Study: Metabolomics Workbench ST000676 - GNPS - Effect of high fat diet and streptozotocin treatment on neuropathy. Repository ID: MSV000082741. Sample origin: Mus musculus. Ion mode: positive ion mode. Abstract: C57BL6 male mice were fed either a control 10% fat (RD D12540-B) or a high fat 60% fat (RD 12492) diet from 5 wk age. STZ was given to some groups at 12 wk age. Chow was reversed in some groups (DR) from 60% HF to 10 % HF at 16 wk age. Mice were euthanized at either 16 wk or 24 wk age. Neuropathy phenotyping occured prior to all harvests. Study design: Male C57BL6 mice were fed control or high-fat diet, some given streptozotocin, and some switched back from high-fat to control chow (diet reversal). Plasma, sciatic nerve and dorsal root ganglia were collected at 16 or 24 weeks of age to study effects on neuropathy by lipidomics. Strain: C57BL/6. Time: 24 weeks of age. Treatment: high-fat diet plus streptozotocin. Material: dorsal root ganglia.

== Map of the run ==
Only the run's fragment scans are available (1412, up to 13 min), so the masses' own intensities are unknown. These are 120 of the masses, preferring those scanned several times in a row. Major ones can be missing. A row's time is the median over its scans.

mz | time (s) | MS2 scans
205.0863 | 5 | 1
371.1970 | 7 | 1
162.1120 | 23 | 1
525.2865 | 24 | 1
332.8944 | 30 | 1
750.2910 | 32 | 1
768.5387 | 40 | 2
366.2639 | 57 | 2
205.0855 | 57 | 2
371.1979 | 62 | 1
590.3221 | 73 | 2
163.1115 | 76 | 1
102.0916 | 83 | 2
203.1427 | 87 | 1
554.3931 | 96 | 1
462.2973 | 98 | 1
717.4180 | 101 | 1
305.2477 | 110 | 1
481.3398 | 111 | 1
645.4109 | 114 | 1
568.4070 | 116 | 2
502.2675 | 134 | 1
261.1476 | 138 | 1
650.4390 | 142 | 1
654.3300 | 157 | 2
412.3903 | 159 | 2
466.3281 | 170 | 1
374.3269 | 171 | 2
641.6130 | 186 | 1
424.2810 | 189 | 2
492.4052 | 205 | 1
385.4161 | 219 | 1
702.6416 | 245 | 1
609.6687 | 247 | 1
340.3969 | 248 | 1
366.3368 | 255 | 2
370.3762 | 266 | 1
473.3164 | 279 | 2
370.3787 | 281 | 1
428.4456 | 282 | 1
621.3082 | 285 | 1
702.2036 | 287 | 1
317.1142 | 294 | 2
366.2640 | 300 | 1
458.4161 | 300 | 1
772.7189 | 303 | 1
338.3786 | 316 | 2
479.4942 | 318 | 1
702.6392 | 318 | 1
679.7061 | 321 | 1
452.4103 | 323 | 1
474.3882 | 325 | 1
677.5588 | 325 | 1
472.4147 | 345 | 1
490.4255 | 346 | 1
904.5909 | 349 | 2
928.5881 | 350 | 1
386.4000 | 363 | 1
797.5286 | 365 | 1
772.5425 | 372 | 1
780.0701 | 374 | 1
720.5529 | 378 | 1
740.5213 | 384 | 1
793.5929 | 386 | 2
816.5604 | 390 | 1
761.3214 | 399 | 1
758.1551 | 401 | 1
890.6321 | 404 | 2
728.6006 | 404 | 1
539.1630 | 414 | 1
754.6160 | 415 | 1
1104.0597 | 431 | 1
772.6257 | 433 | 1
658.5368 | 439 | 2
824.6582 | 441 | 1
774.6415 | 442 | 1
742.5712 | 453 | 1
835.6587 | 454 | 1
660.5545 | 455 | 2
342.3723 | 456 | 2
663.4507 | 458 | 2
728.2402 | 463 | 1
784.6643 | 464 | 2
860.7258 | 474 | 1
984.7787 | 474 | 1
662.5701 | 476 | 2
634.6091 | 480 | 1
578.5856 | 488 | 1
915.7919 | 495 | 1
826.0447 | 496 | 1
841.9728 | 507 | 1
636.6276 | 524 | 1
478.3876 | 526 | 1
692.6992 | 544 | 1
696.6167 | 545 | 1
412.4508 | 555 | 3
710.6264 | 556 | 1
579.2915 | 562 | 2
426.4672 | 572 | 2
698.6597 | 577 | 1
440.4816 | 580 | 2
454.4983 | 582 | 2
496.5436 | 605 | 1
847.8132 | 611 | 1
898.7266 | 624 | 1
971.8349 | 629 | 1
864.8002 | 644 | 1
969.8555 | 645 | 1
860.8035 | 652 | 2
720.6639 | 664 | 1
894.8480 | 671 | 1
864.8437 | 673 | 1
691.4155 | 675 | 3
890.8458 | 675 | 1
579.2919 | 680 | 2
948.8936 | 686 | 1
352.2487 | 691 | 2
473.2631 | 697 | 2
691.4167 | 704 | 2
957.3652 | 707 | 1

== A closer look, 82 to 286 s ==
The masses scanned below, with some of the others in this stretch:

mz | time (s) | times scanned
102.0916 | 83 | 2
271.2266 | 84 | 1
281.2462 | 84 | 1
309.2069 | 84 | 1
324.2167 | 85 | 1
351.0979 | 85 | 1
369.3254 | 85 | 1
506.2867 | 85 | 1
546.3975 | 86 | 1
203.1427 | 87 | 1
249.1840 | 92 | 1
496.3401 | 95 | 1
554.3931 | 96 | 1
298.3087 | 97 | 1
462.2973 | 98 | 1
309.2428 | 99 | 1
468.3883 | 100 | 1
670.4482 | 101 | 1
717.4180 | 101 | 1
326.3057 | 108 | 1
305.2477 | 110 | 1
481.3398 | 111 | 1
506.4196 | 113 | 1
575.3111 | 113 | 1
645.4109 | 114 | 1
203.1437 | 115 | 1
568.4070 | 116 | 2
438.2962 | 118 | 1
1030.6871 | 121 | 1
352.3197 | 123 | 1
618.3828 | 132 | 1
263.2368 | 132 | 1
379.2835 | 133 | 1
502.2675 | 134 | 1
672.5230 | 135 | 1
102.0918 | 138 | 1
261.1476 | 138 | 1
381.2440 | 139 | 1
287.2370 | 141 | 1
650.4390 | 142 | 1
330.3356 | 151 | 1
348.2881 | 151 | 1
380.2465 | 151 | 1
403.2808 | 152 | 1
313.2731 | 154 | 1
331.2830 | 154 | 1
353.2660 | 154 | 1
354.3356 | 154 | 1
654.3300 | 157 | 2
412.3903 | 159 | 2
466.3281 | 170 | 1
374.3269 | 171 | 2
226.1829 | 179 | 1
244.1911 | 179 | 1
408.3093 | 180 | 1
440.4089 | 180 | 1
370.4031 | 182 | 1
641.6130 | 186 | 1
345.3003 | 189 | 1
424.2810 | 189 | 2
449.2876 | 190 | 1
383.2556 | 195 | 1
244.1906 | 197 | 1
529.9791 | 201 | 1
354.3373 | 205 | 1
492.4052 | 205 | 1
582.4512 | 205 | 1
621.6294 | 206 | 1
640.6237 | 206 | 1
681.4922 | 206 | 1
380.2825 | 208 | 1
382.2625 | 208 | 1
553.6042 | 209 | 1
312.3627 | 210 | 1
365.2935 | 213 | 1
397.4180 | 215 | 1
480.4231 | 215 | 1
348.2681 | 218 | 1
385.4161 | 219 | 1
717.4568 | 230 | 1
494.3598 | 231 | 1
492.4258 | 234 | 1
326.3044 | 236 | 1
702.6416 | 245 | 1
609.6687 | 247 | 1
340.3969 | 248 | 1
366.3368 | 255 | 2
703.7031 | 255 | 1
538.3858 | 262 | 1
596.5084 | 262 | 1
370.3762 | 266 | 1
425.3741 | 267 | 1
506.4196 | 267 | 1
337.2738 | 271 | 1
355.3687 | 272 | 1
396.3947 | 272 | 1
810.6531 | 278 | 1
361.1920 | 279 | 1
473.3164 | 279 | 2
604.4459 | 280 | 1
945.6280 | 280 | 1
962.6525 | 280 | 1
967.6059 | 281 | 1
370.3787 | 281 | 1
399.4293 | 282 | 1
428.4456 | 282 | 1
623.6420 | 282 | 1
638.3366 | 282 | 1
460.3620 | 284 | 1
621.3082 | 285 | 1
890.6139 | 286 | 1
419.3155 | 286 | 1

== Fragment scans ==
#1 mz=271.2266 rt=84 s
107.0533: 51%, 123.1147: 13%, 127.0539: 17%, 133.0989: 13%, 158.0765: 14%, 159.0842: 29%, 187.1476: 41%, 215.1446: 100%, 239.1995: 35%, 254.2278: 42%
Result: Tentative composition C16H31O3+. A better scan would help confirm this.

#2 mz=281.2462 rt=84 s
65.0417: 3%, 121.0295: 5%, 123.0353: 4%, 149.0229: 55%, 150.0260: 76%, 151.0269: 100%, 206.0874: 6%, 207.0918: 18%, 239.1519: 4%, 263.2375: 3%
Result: Composition C18H33O2+; not identified further. Another ion of the same compound would help confirm this. Much of the strong signal is not assigned to this ion.

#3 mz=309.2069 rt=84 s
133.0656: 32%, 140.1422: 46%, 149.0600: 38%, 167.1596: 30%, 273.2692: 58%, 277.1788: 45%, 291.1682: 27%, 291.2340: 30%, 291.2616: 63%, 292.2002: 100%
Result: Tentative composition C18H29O4+. A better scan would help confirm this.

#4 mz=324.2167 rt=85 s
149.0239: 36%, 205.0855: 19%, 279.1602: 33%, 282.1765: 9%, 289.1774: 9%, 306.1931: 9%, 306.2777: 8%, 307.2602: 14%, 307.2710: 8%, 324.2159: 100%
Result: Tentative composition C18H30NO4+.

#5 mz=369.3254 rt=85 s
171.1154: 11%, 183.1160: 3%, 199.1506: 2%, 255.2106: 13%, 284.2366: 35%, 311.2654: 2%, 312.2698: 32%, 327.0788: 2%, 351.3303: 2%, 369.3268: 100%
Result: C25H41N2+; most likely C25H40N2 as [M+H]+. No structure assigned.
Peak formulas, by exact mass: 183.1160: C14H15+ loss of C11H26N2 | 255.2106: C19H27+ loss of C6H14N2 | 284.2366: C20H30N+ loss of C5H11N | 312.2698: C22H34N+ loss of C3H7N | 369.3268: precursor

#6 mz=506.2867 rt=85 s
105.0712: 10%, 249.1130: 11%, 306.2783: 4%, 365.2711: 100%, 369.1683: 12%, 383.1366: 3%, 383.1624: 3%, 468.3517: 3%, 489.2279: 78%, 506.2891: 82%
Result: Tentative composition C24H45NO8P+.
Peak formulas, by exact mass: 249.1130: C14H17O4+ | 365.2711: C22H37O4+ loss of C2H8NO4P | 369.1683: C15H30O8P+ loss of C9H15N | 506.2891: precursor

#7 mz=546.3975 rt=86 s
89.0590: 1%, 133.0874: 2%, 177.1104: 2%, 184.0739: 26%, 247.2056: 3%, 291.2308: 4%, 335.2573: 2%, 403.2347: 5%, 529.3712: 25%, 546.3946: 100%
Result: Neutral losses: NH3 to 529.3712. Small ions: 89.0590 C4H9O2+. Formula: undetermined. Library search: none.

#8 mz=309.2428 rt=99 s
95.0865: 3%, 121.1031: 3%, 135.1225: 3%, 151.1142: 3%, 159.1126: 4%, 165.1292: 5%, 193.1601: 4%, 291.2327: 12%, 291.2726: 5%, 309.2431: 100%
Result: Tentative composition C19H33O3+.

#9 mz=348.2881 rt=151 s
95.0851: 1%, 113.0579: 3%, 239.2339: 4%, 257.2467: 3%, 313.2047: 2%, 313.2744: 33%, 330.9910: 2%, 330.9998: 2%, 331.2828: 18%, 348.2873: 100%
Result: Tentative composition C20H39NNaO2+. Another ion of the same compound would help confirm this.
Peak formulas, by exact mass: 113.0579: C4H10NaO2+ | 257.2467: C16H33O2+ loss of C4H6NNa | 348.2873: precursor

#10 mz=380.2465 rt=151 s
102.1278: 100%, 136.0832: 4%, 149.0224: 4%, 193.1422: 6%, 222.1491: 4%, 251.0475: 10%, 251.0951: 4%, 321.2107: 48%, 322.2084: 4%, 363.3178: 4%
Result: Small ions: 102.1278 C6H16N+. Ranked ion formulas (unconfirmed): C18H38NO5S+, score 0.40. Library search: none.

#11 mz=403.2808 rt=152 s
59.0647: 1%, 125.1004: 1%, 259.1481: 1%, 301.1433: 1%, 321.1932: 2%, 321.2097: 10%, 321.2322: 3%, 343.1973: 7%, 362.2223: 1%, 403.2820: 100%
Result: Composition C23H40NaO4+; not identified further. Another ion of the same compound would help confirm this.

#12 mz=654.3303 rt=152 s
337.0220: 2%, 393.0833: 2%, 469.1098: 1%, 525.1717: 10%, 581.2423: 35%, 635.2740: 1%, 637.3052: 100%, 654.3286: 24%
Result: [M+NH4]+ of C33H50O8P2; best candidate, uncertain: CC(C)(C)c1ccc(OP2(=O)OCC3(CO2)COP(=O)(Oc2ccc(C(C)(C)C)cc2C(C)(C)C)OC3)c(C(C)(C)C)c1.
Ranked candidates for C33H50O8P2 [M+NH4]+: CC(C)(C)c1ccc(OP2(=O)OCC3(CO2)COP(=O)(Oc2ccc(C(C)(C)C)cc2C(C)(C)C)OC3)c(C(C)(C)C)c1, p=63% | not listed, p=37%
Peak formulas, by exact mass: 581.2423: C29H43O8P2+ loss of C4H11N | 637.3052: C33H51O8P2+ loss of NH3 | 654.3286: precursor

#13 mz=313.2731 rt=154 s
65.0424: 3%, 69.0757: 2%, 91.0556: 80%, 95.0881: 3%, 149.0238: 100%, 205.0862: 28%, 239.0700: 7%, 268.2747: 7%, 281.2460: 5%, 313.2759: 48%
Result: Tentative composition C19H37O3+. Another ion of the same compound would help confirm this.

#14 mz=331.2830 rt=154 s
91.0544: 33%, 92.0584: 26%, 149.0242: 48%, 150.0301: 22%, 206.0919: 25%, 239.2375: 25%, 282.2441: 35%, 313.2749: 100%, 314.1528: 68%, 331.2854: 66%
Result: A weak lead: MG 16:0, C19H38O4, [M+H]+.

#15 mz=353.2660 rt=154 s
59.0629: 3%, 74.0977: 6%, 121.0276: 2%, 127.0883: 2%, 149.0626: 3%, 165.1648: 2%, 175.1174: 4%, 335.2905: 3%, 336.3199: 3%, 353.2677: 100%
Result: Elutes with scan 14, and the two masses fit one molecule, C19H38O4, as [M+H]+ there and [M+Na]+ here. So this ion is probably C19H38NaO4+.

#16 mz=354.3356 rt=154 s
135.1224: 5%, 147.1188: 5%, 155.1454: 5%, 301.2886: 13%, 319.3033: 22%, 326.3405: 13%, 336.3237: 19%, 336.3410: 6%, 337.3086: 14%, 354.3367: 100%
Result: Composition C22H44NO2+; not identified further.

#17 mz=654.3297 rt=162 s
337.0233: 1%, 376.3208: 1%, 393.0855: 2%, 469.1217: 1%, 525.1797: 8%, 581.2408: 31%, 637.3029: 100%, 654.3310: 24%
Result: [M+NH4]+ of C33H50O8P2; best candidate, uncertain: CC(C)(C)c1ccc(OP2(=O)OCC3(CO2)COP(=O)(Oc2ccc(C(C)(C)C)cc2C(C)(C)C)OC3)c(C(C)(C)C)c1.
Ranked candidates for C33H50O8P2 [M+NH4]+: CC(C)(C)c1ccc(OP2(=O)OCC3(CO2)COP(=O)(Oc2ccc(C(C)(C)C)cc2C(C)(C)C)OC3)c(C(C)(C)C)c1, p=63% | not listed, p=37%
Peak formulas, by exact mass: 525.1797: C25H35O8P2+ loss of C8H19N | 581.2408: C29H43O8P2+ loss of C4H11N | 637.3029: C33H51O8P2+ loss of NH3 | 654.3310: precursor

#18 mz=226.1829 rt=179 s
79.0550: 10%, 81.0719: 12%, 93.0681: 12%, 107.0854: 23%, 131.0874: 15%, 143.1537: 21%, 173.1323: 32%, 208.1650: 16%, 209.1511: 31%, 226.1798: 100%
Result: Small ions: 79.0550 C6H7+. Formula: undetermined. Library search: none.

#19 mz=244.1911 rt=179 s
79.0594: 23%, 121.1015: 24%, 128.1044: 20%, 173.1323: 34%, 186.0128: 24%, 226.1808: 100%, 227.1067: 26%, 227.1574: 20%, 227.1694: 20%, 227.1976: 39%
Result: Neutral losses: H2O to 226.1808. Formula: undetermined. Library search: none.

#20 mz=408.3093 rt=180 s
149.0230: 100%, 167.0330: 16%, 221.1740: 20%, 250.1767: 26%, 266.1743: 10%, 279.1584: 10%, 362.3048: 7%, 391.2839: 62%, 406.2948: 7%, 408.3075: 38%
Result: C24H42NO4+; most likely C24H38O4 as [M+NH4]+. No structure assigned. Class: Benzene and substituted derivatives.
Peak formulas, by exact mass: 149.0230: C8H5O3+ | 167.0330: C8H7O4+ | 221.1740: C11H25O4+ loss of C13H17N | 266.1743: C15H24NO3+ loss of C9H18O | 279.1584: C16H23O4+ loss of C8H19N | 362.3048: C23H40NO2+ loss of CH2O2 | 391.2839: C24H39O4+ loss of NH3 | 408.3075: precursor

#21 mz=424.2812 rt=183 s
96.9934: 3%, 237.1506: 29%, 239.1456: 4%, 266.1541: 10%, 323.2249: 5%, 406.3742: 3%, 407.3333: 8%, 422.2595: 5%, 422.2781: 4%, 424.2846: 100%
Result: Tentative composition C27H38NO3+. A better scan would help confirm this.
Peak formulas, by exact mass: 237.1506: C17H19N+• | 266.1541: C18H20NO+ loss of C9H18O2 | 323.2249: C22H29NO+• | 424.2846: precursor

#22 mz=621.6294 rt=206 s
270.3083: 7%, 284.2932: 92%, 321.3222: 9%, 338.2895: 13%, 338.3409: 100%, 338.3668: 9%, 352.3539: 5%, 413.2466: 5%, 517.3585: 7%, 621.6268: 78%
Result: Tentatively N-[4-(octadecanoylamino)butyl]octadecanamide, CCCCCCCCCCCCCCCCCC(=O)NCCCCNC(=O)CCCCCCCCCCCCCCCCC or a related isomer (C40H80N2O2, [M+H]+).
Peak formulas, by exact mass: 284.2932: C18H38NO+ | 338.3409: C22H44NO+ | 621.6268: precursor

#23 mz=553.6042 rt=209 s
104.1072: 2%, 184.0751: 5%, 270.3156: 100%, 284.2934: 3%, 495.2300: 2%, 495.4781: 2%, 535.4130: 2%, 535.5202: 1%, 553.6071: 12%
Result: Ranked ion formulas (unconfirmed): C36H77N2O+, score 0.25. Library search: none.

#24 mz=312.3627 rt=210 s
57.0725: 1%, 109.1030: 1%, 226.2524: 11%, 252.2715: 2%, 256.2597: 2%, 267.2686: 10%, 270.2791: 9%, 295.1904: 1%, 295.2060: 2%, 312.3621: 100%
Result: Tentative composition C21H46N+.

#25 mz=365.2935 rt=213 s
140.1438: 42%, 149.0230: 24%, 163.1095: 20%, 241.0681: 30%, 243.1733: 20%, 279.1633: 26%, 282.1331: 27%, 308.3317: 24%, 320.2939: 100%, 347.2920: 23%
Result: Small ions: 140.1438 C9H18N+. Formula: undetermined. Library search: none.

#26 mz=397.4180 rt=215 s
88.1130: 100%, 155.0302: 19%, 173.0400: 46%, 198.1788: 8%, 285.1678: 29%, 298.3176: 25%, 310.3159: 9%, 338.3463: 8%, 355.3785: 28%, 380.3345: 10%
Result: Small ions: 88.1130 C5H14N+. Formula: undetermined. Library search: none.

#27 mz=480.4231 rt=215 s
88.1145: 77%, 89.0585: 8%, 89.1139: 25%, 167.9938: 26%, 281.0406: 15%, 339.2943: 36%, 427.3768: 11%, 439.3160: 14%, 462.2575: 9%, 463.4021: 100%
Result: Tentative composition C26H58NO6+. A better scan would help confirm this.

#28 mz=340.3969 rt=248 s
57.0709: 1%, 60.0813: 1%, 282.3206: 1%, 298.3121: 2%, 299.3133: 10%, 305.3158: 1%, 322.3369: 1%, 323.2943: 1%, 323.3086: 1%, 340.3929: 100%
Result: Small ions: 60.0813 C3H10N+, 57.0709 C4H9+. Formula: undetermined. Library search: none.

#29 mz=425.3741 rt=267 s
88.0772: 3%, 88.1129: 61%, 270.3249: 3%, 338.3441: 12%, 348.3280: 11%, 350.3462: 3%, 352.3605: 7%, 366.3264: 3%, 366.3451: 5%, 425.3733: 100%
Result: Small ions: 88.1129 C5H14N+. Ranked ion formulas (unconfirmed): C25H49N2O3+, score 0.40. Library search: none.

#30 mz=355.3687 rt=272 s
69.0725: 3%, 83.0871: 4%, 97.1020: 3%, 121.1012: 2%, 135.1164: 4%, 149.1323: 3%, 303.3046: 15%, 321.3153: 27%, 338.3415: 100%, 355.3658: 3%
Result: Tentative composition C22H47N2O+.
Peak formulas, by exact mass: 135.1164: C10H15+ | 338.3415: C22H44NO+ loss of NH3 | 355.3658: precursor

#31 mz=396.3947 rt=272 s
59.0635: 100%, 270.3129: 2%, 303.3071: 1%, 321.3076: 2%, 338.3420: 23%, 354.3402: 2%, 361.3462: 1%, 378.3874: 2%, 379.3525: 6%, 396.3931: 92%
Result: Tentative composition C24H50N3O+. Another ion of the same compound would help confirm this.

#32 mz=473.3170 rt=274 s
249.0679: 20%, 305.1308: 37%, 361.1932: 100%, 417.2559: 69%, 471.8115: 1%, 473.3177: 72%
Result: Tentative composition C29H46O3P+.
Peak formulas, by exact mass: 249.0679: C13H14O3P+ | 305.1308: C17H22O3P+ loss of C12H24 | 361.1932: C21H30O3P+ loss of C8H16 | 417.2559: C25H38O3P+ loss of C4H8 | 473.3177: precursor

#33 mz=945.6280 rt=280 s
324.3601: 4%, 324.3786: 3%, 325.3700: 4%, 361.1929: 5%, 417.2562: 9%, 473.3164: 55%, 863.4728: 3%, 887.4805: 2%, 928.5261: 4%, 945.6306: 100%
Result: Tentative composition C58H91O6P2+.

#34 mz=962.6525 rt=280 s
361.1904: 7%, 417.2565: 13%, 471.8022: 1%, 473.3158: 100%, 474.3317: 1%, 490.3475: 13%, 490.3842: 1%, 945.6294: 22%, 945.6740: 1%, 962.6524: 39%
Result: Tentative composition C58H94NO6P2+. Another ion of the same compound would help confirm this.
Peak formulas, by exact mass: 361.1904: C14H35O6P2+ | 945.6294: C58H91O6P2+ loss of NH3 | 962.6524: precursor

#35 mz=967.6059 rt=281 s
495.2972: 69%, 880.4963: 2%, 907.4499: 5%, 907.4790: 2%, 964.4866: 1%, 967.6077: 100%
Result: Tentative composition C58H90NaO6P2+. Class: Benzene and substituted derivatives. Another ion of the same compound would help confirm this.

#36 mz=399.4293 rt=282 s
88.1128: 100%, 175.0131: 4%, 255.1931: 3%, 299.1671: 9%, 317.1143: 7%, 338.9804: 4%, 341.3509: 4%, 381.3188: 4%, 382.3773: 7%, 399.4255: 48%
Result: Small ions: 88.1128 C5H14N+. Ranked ion formulas (unconfirmed): C25H55N2O+, score 0.19. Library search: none.

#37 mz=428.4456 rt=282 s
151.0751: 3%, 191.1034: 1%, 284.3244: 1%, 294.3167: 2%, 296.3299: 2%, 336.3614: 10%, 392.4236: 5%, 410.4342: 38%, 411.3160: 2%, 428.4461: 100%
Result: C27H58NO2+; most likely C27H57NO2 as [M+H]+. No structure assigned.
Peak formulas, by exact mass: 296.3299: C20H42N+ loss of C7H16O2 | 392.4236: C27H54N+ loss of 2 H2O | 410.4342: C27H56NO+ loss of H2O | 428.4461: precursor

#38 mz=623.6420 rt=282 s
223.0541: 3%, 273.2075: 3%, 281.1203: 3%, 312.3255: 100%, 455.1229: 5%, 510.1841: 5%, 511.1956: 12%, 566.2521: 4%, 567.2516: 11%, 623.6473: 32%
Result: Tentative composition C40H83N2O2+.
Peak formulas, by exact mass: 312.3255: C20H42NO+ | 623.6473: precursor

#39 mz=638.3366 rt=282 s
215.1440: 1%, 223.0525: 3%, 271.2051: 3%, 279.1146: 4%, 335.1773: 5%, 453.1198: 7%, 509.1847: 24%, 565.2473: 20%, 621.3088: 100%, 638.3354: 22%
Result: Tentative composition C33H54NO7P2+.
Ranked candidates for C33H50O7P2 [M+NH4]+: CC(C)(C)c1ccc(OP2OCC3(CO2)COP(=O)(Oc2ccc(C(C)(C)C)cc2C(C)(C)C)OC3)c(C(C)(C)C)c1, p=39% | not listed, p=61%
Peak formulas, by exact mass: 509.1847: C25H35O7P2+ loss of C8H19N | 565.2473: C29H43O7P2+ loss of C4H11N | 621.3088: C33H51O7P2+ loss of NH3 | 638.3354: precursor

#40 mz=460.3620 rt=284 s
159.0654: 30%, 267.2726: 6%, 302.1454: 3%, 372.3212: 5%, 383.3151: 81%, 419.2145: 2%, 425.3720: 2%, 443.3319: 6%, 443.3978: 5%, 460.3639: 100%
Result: Tentative composition C25H50NO6+.
Peak formulas, by exact mass: 159.0654: C7H11O4+ | 383.3151: C23H43O4+ loss of C2H7NO2 | 460.3639: precursor

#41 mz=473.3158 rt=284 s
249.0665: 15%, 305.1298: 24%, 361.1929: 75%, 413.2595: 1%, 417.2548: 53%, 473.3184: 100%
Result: Tentative composition C29H46O3P+. Class: Benzene and substituted derivatives.
Peak formulas, by exact mass: 249.0665: C13H14O3P+ | 305.1298: C17H22O3P+ loss of C12H24 | 361.1929: C21H30O3P+ loss of C8H16 | 417.2548: C25H38O3P+ loss of C4H8 | 473.3184: precursor

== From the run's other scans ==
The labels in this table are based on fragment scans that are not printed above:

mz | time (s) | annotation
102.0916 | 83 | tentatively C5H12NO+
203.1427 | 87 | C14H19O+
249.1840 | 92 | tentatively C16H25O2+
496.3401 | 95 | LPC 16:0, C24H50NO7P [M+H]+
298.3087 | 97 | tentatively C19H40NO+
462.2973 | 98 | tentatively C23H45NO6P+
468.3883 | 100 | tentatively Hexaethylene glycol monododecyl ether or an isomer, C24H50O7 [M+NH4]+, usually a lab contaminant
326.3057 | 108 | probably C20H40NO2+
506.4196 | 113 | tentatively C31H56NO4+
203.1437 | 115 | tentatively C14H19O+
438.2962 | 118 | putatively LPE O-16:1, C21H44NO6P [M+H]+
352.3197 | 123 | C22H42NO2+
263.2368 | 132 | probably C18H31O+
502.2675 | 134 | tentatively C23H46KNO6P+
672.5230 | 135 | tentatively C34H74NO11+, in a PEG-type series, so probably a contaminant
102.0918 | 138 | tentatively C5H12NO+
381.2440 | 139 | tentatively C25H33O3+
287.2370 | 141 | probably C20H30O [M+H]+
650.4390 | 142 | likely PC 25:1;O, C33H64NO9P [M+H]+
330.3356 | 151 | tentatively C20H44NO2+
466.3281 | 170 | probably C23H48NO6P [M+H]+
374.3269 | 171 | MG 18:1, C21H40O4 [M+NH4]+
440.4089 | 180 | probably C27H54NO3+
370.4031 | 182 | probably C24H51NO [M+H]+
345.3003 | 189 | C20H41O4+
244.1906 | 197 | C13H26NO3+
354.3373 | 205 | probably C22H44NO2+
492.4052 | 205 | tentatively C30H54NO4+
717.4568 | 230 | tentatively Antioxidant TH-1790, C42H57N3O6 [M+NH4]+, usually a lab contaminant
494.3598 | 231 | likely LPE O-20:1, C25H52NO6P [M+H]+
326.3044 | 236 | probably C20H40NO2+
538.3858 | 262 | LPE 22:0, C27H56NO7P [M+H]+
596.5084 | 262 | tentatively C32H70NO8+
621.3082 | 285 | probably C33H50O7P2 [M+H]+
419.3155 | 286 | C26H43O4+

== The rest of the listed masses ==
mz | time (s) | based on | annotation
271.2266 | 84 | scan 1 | tentatively C16H31O3+
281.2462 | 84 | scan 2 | probably C18H33O2+ (the spectrum may be mixed)
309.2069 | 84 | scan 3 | tentatively C18H29O4+
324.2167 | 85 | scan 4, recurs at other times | tentatively C18H30NO4+ (perhaps background, or a peak's tail)
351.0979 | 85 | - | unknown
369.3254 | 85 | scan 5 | probably C25H40N2 [M+H]+
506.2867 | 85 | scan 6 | tentatively C24H45NO8P+
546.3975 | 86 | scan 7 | unknown
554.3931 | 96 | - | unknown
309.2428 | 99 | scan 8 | tentatively C19H33O3+
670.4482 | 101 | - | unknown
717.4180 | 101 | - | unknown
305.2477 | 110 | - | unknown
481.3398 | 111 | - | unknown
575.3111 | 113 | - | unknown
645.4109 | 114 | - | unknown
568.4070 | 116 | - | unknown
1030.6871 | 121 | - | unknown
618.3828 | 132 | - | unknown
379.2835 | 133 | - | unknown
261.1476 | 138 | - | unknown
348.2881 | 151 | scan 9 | tentatively C20H39NNaO2+
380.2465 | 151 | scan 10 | unknown
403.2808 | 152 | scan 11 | probably C23H40NaO4+
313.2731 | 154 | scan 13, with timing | probably [M+H-H2O]+ of the molecule that gives 331.2830 (tentatively MG 16:0)
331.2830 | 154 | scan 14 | tentatively MG 16:0, C19H38O4 [M+H]+
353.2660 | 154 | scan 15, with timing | probably [M+Na]+ of the molecule that gives 331.2830 (tentatively MG 16:0)
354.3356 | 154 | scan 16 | probably C22H44NO2+
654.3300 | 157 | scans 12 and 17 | tentatively CC(C)(C)c1ccc(OP2(=O)OCC3(CO2)COP(=O)(Oc2ccc(C(C)(C)C)cc2C(C)(C)C)OC3)c(C(C)(C)C)c1, C33H50O8P2 [M+NH4]+, usually a lab contaminant
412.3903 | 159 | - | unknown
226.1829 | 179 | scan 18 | unknown
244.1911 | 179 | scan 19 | unknown
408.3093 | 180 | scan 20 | probably C24H38O4 [M+NH4]+
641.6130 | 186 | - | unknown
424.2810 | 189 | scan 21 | tentatively C27H38NO3+
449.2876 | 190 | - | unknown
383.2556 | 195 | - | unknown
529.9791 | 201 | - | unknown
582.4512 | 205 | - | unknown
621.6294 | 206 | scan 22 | tentatively N-[4-(octadecanoylamino)butyl]octadecanamide or an isomer, C40H80N2O2 [M+H]+
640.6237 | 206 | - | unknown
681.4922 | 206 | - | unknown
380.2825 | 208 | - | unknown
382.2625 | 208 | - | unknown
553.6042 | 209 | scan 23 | unknown
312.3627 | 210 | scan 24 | tentatively C21H46N+
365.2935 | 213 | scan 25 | unknown
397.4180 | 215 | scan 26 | unknown
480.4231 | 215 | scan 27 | tentatively C26H58NO6+
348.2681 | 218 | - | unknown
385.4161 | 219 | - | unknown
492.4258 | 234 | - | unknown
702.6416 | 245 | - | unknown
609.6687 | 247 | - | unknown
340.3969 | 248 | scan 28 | unknown
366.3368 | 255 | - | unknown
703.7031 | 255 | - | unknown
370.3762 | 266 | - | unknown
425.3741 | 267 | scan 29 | unknown
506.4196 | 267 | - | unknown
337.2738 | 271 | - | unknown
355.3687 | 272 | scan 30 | tentatively C22H47N2O+
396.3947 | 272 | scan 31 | tentatively C24H50N3O+
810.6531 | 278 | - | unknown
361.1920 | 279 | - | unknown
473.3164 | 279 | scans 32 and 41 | tentatively C29H46O3P+
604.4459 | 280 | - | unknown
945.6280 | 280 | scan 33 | tentatively C58H91O6P2+
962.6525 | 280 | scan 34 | tentatively C58H94NO6P2+
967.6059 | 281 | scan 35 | tentatively C58H90NaO6P2+
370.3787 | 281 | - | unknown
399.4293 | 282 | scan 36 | unknown
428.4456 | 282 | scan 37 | probably C27H57NO2 [M+H]+
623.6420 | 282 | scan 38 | tentatively C40H83N2O2+
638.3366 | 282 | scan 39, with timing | probably [M+NH4]+ of the molecule that gives 621.3082 (C33H50O7P2)
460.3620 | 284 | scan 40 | tentatively C25H50NO6+
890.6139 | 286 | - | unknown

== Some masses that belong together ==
- At 154 s, 3 masses probably come from one molecule, tentatively MG 16:0 (C19H38O4): 331.2830 [M+H]+, 353.2660 [M+Na]+ and 313.2731 [M+H-H2O]+.
- At 285 s, 2 masses probably come from one molecule, C33H50O7P2: 621.3082 [M+H]+ and 638.3366 [M+NH4]+.